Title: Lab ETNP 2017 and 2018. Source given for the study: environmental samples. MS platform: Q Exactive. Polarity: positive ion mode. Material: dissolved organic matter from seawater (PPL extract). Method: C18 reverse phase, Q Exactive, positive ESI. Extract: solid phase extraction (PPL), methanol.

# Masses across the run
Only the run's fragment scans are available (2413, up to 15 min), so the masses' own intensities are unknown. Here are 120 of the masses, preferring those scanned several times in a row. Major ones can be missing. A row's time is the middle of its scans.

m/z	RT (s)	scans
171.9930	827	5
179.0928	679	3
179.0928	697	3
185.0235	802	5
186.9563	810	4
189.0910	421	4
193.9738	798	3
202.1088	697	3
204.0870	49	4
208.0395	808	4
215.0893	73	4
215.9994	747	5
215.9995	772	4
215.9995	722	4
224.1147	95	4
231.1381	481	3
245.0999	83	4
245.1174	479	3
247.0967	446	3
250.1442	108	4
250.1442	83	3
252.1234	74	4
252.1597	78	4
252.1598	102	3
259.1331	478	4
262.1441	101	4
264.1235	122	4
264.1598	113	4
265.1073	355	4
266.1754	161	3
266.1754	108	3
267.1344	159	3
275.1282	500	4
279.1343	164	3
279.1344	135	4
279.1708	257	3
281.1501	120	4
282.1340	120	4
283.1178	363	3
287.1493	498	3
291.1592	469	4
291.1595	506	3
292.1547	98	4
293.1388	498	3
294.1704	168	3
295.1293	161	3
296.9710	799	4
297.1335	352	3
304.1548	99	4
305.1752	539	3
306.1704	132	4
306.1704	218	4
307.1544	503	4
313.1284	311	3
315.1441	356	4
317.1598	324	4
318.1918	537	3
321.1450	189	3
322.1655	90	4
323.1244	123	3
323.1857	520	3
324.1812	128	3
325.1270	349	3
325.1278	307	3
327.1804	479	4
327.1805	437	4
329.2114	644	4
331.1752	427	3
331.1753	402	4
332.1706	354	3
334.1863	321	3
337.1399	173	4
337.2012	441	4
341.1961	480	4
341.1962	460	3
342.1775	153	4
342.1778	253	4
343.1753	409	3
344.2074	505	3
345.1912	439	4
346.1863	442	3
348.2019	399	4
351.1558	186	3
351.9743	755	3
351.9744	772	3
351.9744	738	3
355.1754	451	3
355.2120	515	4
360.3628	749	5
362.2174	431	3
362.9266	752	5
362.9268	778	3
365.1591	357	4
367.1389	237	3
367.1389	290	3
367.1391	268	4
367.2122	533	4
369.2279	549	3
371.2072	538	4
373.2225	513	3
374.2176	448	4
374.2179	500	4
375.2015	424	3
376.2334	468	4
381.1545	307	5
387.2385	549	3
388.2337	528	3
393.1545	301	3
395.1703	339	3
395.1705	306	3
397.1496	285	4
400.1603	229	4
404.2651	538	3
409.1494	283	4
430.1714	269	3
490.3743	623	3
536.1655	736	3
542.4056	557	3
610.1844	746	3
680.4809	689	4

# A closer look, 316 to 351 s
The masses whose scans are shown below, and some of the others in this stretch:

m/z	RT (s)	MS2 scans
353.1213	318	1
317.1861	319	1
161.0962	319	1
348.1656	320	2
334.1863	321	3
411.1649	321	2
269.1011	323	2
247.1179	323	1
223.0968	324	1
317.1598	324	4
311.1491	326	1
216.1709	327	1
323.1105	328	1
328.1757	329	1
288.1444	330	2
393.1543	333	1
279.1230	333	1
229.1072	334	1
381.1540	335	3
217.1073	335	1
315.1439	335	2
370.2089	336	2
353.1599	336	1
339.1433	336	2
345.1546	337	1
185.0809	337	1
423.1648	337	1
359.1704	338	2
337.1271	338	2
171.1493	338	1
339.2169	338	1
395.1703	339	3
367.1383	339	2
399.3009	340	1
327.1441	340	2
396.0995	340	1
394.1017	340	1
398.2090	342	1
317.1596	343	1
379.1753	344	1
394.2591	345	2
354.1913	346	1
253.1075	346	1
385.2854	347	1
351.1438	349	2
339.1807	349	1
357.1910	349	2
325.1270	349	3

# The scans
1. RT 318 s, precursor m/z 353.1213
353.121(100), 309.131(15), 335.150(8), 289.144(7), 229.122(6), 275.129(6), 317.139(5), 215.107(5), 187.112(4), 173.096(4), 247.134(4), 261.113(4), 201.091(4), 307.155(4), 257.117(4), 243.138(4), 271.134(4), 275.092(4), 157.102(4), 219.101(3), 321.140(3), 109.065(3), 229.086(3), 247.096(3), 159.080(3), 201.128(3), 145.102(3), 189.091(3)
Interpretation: Losses from the precursor: CO2 to 309.131. By mass alone: 159.080 C11H11O+, 157.102 C12H13+, 145.102 C11H13+, 109.065 C7H9O+.

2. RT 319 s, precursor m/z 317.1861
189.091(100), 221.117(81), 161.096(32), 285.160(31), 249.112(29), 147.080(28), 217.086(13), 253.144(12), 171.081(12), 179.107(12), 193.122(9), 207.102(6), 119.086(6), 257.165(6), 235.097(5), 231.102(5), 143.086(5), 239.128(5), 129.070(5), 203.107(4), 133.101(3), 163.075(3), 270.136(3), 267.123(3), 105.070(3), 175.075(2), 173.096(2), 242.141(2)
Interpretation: C18H25N2O3+; most likely C18H24N2O3 as [M+H]+. No structure assigned.
Fragment ions:
- 285.160: C17H21N2O2+
- 257.165: C16H21N2O+
- 231.102: C14H15O3+
- 221.117: C13H17O3+
- 217.086: C13H13O3+
- 207.102: C12H15O3+
- 203.107: C13H15O2+
- 193.122: C12H17O2+
- 189.091: C12H13O2+
- 179.107: C11H15O2+
- 171.081: C12H11O+
- 161.096: C11H13O+
- 147.080: C10H11O+
- 143.086: C11H11+
- 129.070: C10H9+
- 119.086: C9H11+

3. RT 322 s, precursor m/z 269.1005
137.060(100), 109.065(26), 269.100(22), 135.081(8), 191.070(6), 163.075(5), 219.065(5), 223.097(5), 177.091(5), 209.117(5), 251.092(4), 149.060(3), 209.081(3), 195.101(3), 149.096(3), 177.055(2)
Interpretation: Ion formula probably C11H18NaO6+. Another ion of the same compound would help confirm this.
Fragment ions:
- 269.100: C11H18NaO6+ precursor
- 191.070: C11H11O3+
- 177.091: C11H13O2+
- 163.075: C10H11O2+
- 137.060: C8H9O2+
- 135.081: C9H11O+
- 109.065: C7H9O+

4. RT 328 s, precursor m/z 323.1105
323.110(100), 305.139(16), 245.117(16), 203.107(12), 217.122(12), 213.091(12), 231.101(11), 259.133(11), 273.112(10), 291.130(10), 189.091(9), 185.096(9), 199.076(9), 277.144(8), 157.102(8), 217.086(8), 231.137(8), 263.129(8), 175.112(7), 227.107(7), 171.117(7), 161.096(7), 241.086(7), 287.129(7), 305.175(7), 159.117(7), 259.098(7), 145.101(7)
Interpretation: C14H20NaO7+; most likely C14H20O7 as [M+Na]+. No structure assigned. Another ion of the same compound would help confirm this.
Fragment ions:
- 323.110: C14H20NaO7+ precursor
- 231.101: C14H15O3+
- 217.086: C13H13O3+
- 203.107: C13H15O2+
- 199.076: C13H11O2+
- 189.091: C12H13O2+
- 185.096: C13H13O+
- 175.112: C12H15O+
- 171.117: C13H15+
- 161.096: C11H13O+
- 159.117: C12H15+
- 157.102: C12H13+
- 145.101: C11H13+

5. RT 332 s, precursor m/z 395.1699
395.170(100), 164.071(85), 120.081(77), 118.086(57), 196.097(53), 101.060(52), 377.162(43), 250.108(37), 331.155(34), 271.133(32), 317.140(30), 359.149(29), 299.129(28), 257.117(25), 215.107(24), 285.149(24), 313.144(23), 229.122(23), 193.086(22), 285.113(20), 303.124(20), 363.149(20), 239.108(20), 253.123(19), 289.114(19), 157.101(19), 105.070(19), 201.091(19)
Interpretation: Losses from the precursor: 2 H2O to 359.149, CH2O2 + H2O to 331.155, C6H12O6 to 215.107. By mass alone: 157.101 C12H13+, 120.081 C8H10N+, 118.086 C5H12NO2+, 105.070 C8H9+, 101.060 C5H9O2+.

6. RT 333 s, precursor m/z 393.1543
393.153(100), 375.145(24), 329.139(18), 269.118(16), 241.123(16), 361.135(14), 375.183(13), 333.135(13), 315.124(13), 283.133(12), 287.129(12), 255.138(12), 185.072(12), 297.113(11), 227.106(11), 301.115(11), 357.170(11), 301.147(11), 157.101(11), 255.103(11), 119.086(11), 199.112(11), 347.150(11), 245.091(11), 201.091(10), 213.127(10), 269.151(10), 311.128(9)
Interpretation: C20H25O8+; most likely C20H24O8 as [M+H]+. No structure assigned.
Fragment ions:
- 393.153: C20H25O8+ precursor
- 375.145: C20H23O7+
- 347.150: C19H23O6+
- 329.139: C19H21O5+
- 311.128: C19H19O4+
- 297.113: C18H17O4+
- 287.129: C17H19O4+
- 283.133: C18H19O3+
- 269.118: C17H17O3+
- 255.138: C17H19O2+
- 255.103: C16H15O3+
- 241.123: C16H17O2+
- 227.106: C15H15O2+
- 213.127: C15H17O+
- 201.091: C13H13O2+
- 199.112: C14H15O+
- 157.101: C12H13+
- 119.086: C9H11+

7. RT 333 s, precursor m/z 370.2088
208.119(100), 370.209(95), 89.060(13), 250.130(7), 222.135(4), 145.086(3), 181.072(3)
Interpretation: By mass alone: 89.060 C4H9O2+.

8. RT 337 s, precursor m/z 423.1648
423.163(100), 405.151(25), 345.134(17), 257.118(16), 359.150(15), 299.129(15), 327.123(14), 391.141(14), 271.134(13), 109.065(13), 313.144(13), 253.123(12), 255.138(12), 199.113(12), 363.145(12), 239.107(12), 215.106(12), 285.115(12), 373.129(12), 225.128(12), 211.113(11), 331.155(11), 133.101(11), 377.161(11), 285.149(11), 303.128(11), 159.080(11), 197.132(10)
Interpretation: Ion formula probably C21H27O9+.
Fragment ions:
- 423.163: C21H27O9+ precursor
- 373.129: C20H21O7+
- 363.145: C19H23O7+
- 359.150: C20H23O6+
- 345.134: C19H21O6+
- 331.155: C19H23O5+
- 327.123: C19H19O5+
- 313.144: C19H21O4+
- 299.129: C18H19O4+
- 285.149: C18H21O3+
- 271.134: C17H19O3+
- 257.118: C16H17O3+
- 255.138: C17H19O2+
- 253.123: C17H17O2+
- 239.107: C16H15O2+
- 225.128: C16H17O+
- 215.106: C14H15O2+
- 211.113: C15H15O+
- 199.113: C14H15O+
- 197.132: C15H17+
- 159.080: C11H11O+
- 133.101: C10H13+
- 109.065: C7H9O+

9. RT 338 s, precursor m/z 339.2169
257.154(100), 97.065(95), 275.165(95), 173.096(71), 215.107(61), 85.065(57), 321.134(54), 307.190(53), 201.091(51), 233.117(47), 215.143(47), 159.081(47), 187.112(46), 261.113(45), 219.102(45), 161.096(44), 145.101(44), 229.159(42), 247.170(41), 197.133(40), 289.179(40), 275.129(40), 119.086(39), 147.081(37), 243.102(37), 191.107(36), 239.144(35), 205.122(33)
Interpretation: C19H31O5+; most likely C19H30O5 as [M+H]+. No structure assigned.
Fragment ions:
- 275.165: C17H23O3+
- 257.154: C17H21O2+
- 247.170: C16H23O2+
- 239.144: C17H19O+
- 229.159: C16H21O+
- 205.122: C13H17O2+
- 191.107: C12H15O2+
- 173.096: C12H13O+
- 161.096: C11H13O+
- 159.081: C11H11O+
- 147.081: C10H11O+
- 145.101: C11H13+
- 119.086: C9H11+
- 97.065: C6H9O+
- 85.065: C5H9O+

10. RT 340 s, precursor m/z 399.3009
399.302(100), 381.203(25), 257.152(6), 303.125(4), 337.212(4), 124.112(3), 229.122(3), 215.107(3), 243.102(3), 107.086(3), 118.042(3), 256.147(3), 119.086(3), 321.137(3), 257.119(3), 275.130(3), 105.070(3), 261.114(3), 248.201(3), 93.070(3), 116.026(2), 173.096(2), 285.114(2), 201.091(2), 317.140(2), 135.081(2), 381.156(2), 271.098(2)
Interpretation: By mass alone: 135.081 C9H11O+, 124.112 C8H14N+, 119.086 C9H11+, 107.086 C8H11+, 105.070 C8H9+, 93.070 C7H9+.

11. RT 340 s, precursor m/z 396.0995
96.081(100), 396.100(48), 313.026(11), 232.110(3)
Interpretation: By mass alone: 96.081 C6H10N+.

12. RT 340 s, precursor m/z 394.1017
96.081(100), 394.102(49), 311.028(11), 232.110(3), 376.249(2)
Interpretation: By mass alone: 96.081 C6H10N+. Candidate ion formulas, none certain: C20H19ClF2NO3+, score 0.37; C19H19F2NO4P+, score 0.25; C13H21N3O9P+, score 0.22.

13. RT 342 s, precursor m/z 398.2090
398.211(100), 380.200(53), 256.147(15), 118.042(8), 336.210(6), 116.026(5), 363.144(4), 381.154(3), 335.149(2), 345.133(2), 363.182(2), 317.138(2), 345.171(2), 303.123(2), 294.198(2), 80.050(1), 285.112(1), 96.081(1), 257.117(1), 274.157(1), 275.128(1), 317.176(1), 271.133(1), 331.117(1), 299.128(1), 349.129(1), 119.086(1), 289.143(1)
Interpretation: Reads as metal adduct ion.

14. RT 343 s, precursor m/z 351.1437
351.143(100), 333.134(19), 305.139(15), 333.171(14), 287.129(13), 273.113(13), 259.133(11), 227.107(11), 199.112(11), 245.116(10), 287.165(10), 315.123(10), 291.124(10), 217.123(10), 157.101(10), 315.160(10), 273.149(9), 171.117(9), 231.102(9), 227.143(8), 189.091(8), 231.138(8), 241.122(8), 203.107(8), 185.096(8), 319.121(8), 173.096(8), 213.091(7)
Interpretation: C18H23O7+; most likely C18H22O7 as [M+H]+. No structure assigned.
Fragment ions:
- 351.143: C18H23O7+ precursor
- 333.134: C18H21O6+
- 315.123: C18H19O5+
- 305.139: C17H21O5+
- 291.124: C16H19O5+
- 287.129: C17H19O4+
- 273.149: C17H21O3+
- 273.113: C16H17O4+
- 259.133: C16H19O3+
- 241.122: C16H17O2+
- 231.138: C15H19O2+
- 231.102: C14H15O3+
- 227.143: C16H19O+
- 227.107: C15H15O2+
- 217.123: C14H17O2+
- 213.091: C14H13O2+
- 203.107: C13H15O2+
- 199.112: C14H15O+
- 189.091: C12H13O2+
- 185.096: C13H13O+
- 173.096: C12H13O+
- 171.117: C13H15+
- 157.101: C12H13+

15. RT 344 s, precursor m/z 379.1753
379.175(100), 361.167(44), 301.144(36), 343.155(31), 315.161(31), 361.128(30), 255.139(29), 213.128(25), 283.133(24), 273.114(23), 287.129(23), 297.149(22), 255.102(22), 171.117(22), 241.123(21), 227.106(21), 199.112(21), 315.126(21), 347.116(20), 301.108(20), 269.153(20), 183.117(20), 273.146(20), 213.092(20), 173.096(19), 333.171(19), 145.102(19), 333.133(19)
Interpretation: C20H27O7+; most likely C20H26O7 as [M+H]+. No structure assigned.
Fragment ions:
- 379.175: C20H27O7+ precursor
- 343.155: C20H23O5+
- 333.133: C18H21O6+
- 315.161: C19H23O4+
- 301.144: C18H21O4+
- 301.108: C17H17O5+
- 297.149: C19H21O3+
- 287.129: C17H19O4+
- 283.133: C18H19O3+
- 255.139: C17H19O2+
- 241.123: C16H17O2+
- 227.106: C15H15O2+
- 213.128: C15H17O+
- 213.092: C14H13O2+
- 199.112: C14H15O+
- 183.117: C14H15+
- 173.096: C12H13O+
- 171.117: C13H15+
- 145.102: C11H13+

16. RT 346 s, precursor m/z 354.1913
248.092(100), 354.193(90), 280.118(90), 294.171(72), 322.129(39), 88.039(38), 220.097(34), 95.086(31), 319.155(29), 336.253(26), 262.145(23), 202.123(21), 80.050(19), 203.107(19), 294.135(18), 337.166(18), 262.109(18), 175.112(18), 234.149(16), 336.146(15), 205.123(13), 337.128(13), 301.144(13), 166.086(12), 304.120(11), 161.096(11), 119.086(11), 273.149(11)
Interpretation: The ion is C18H28NO6+.
Fragment ions:
- 354.193: C18H28NO6+ precursor
- 337.166: C18H25O6+
- 319.155: C18H23O5+
- 301.144: C18H21O4+
- 294.171: C16H24NO4+
- 294.135: C15H20NO5+
- 280.118: C14H18NO5+
- 273.149: C17H21O3+
- 262.145: C15H20NO3+
- 234.149: C14H20NO2+
- 220.097: C12H14NO3+
- 205.123: C13H17O2+
- 203.107: C13H15O2+
- 202.123: C13H16NO+
- 175.112: C12H15O+
- 166.086: C9H12NO2+
- 161.096: C11H13O+
- 119.086: C9H11+
- 95.086: C7H11+
- 88.039: C3H6NO2+
- 80.050: C5H6N+

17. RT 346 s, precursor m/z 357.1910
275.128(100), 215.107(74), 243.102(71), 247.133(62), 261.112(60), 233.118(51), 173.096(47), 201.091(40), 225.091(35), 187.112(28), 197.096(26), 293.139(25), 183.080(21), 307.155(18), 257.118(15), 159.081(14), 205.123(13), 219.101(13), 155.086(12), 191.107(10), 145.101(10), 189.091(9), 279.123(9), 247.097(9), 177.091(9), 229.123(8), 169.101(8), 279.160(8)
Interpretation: C18H29O7+; most likely C18H28O7 as [M+H]+. No structure assigned.
Fragment ions:
- 307.155: C17H23O5+
- 293.139: C16H21O5+
- 279.160: C16H23O4+
- 279.123: C15H19O5+
- 275.128: C16H19O4+
- 261.112: C15H17O4+
- 257.118: C16H17O3+
- 247.133: C15H19O3+
- 243.102: C15H15O3+
- 229.123: C15H17O2+
- 225.091: C15H13O2+
- 205.123: C13H17O2+
- 191.107: C12H15O2+
- 189.091: C12H13O2+
- 187.112: C13H15O+
- 183.080: C13H11O+
- 177.091: C11H13O2+
- 173.096: C12H13O+
- 169.101: C13H13+
- 159.081: C11H11O+
- 155.086: C12H11+
- 145.101: C11H13+

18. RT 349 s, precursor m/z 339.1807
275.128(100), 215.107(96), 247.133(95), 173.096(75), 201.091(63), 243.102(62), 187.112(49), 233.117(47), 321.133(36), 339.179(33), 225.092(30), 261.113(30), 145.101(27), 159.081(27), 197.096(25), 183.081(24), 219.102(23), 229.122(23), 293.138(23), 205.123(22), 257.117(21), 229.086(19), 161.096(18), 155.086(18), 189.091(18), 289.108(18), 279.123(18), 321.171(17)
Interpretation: C18H27O6+; most likely C18H26O6 as [M+H]+. No structure assigned.
Fragment ions:
- 339.179: C18H27O6+ precursor
- 321.171: C18H25O5+
- 293.138: C16H21O5+
- 279.123: C15H19O5+
- 275.128: C16H19O4+
- 261.113: C15H17O4+
- 257.117: C16H17O3+
- 247.133: C15H19O3+
- 243.102: C15H15O3+
- 233.117: C14H17O3+
- 229.122: C15H17O2+
- 225.092: C15H13O2+
- 219.102: C13H15O3+
- 205.123: C13H17O2+
- 189.091: C12H13O2+
- 187.112: C13H15O+
- 183.081: C13H11O+
- 173.096: C12H13O+
- 161.096: C11H13O+
- 159.081: C11H11O+
- 155.086: C12H11+
- 145.101: C11H13+

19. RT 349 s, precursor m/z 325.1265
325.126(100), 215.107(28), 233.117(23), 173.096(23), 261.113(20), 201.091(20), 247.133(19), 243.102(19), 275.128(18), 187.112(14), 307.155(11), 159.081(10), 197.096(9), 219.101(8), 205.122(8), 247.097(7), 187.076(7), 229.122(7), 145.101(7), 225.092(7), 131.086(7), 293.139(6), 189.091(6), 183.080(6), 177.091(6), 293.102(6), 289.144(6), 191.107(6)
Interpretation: Reads as calcium adduct ion (CaC14H25N2O2S+).

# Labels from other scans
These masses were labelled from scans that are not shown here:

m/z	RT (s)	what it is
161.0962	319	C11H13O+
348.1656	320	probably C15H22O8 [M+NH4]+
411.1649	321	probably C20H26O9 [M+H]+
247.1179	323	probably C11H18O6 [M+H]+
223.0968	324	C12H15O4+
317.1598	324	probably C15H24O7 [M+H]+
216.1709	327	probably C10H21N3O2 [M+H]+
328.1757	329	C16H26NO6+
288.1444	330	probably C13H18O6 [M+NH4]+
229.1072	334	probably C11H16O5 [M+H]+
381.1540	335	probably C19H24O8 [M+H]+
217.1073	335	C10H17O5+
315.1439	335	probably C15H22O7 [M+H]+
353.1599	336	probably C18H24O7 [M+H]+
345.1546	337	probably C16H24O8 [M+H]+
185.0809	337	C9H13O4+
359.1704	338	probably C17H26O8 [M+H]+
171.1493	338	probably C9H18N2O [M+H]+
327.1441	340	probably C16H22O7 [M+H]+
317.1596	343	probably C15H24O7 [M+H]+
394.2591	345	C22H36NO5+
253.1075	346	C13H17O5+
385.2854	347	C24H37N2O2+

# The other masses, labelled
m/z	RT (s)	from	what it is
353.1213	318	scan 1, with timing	probably [M+Na]+ of the molecule that gives 348.1656 (C15H22O8)
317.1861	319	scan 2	probably C18H24N2O3 [M+H]+
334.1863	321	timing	probably [M+NH4]+ of the molecule that gives 317.1598 (C15H24O7)
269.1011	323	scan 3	tentatively C11H18NaO6+
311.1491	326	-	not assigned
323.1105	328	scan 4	probably C14H20O7 [M+Na]+
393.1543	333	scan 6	probably C20H24O8 [M+H]+
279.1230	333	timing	probably [M+H-2H2O]+ of the molecule that gives 315.1439 (C15H22O7)
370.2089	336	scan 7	not assigned
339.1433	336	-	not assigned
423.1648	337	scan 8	tentatively C21H27O9+
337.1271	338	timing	probably [M+Na]+ of the molecule that gives 315.1439 (C15H22O7)
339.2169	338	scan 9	probably C19H30O5 [M+H]+
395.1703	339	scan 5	not assigned
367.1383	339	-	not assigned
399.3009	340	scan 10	not assigned
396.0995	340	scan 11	not assigned
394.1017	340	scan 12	not assigned
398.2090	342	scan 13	probably a metal adduct ion
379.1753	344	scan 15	probably C20H26O7 [M+H]+
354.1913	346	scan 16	C18H28NO6+
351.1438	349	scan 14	probably C18H22O7 [M+H]+
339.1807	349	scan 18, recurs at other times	probably C18H26O6 [M+H]+ (perhaps background, or a peak's tail)
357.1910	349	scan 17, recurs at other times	probably C18H28O7 [M+H]+ (perhaps background, or a peak's tail)
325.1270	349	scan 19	probably a calcium adduct ion

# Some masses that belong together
- At 320 s, 2 masses probably come from one molecule, C15H22O8: 348.1656 [M+NH4]+ and 353.1213 [M+Na]+.
- At 324 s, 2 masses probably come from one molecule, C15H24O7: 317.1598 [M+H]+ and 334.1863 [M+NH4]+.
- At 335 s, 3 masses probably come from one molecule, C15H22O7: 315.1439 [M+H]+, 337.1271 [M+Na]+ and 279.1230 [M+H-2H2O]+.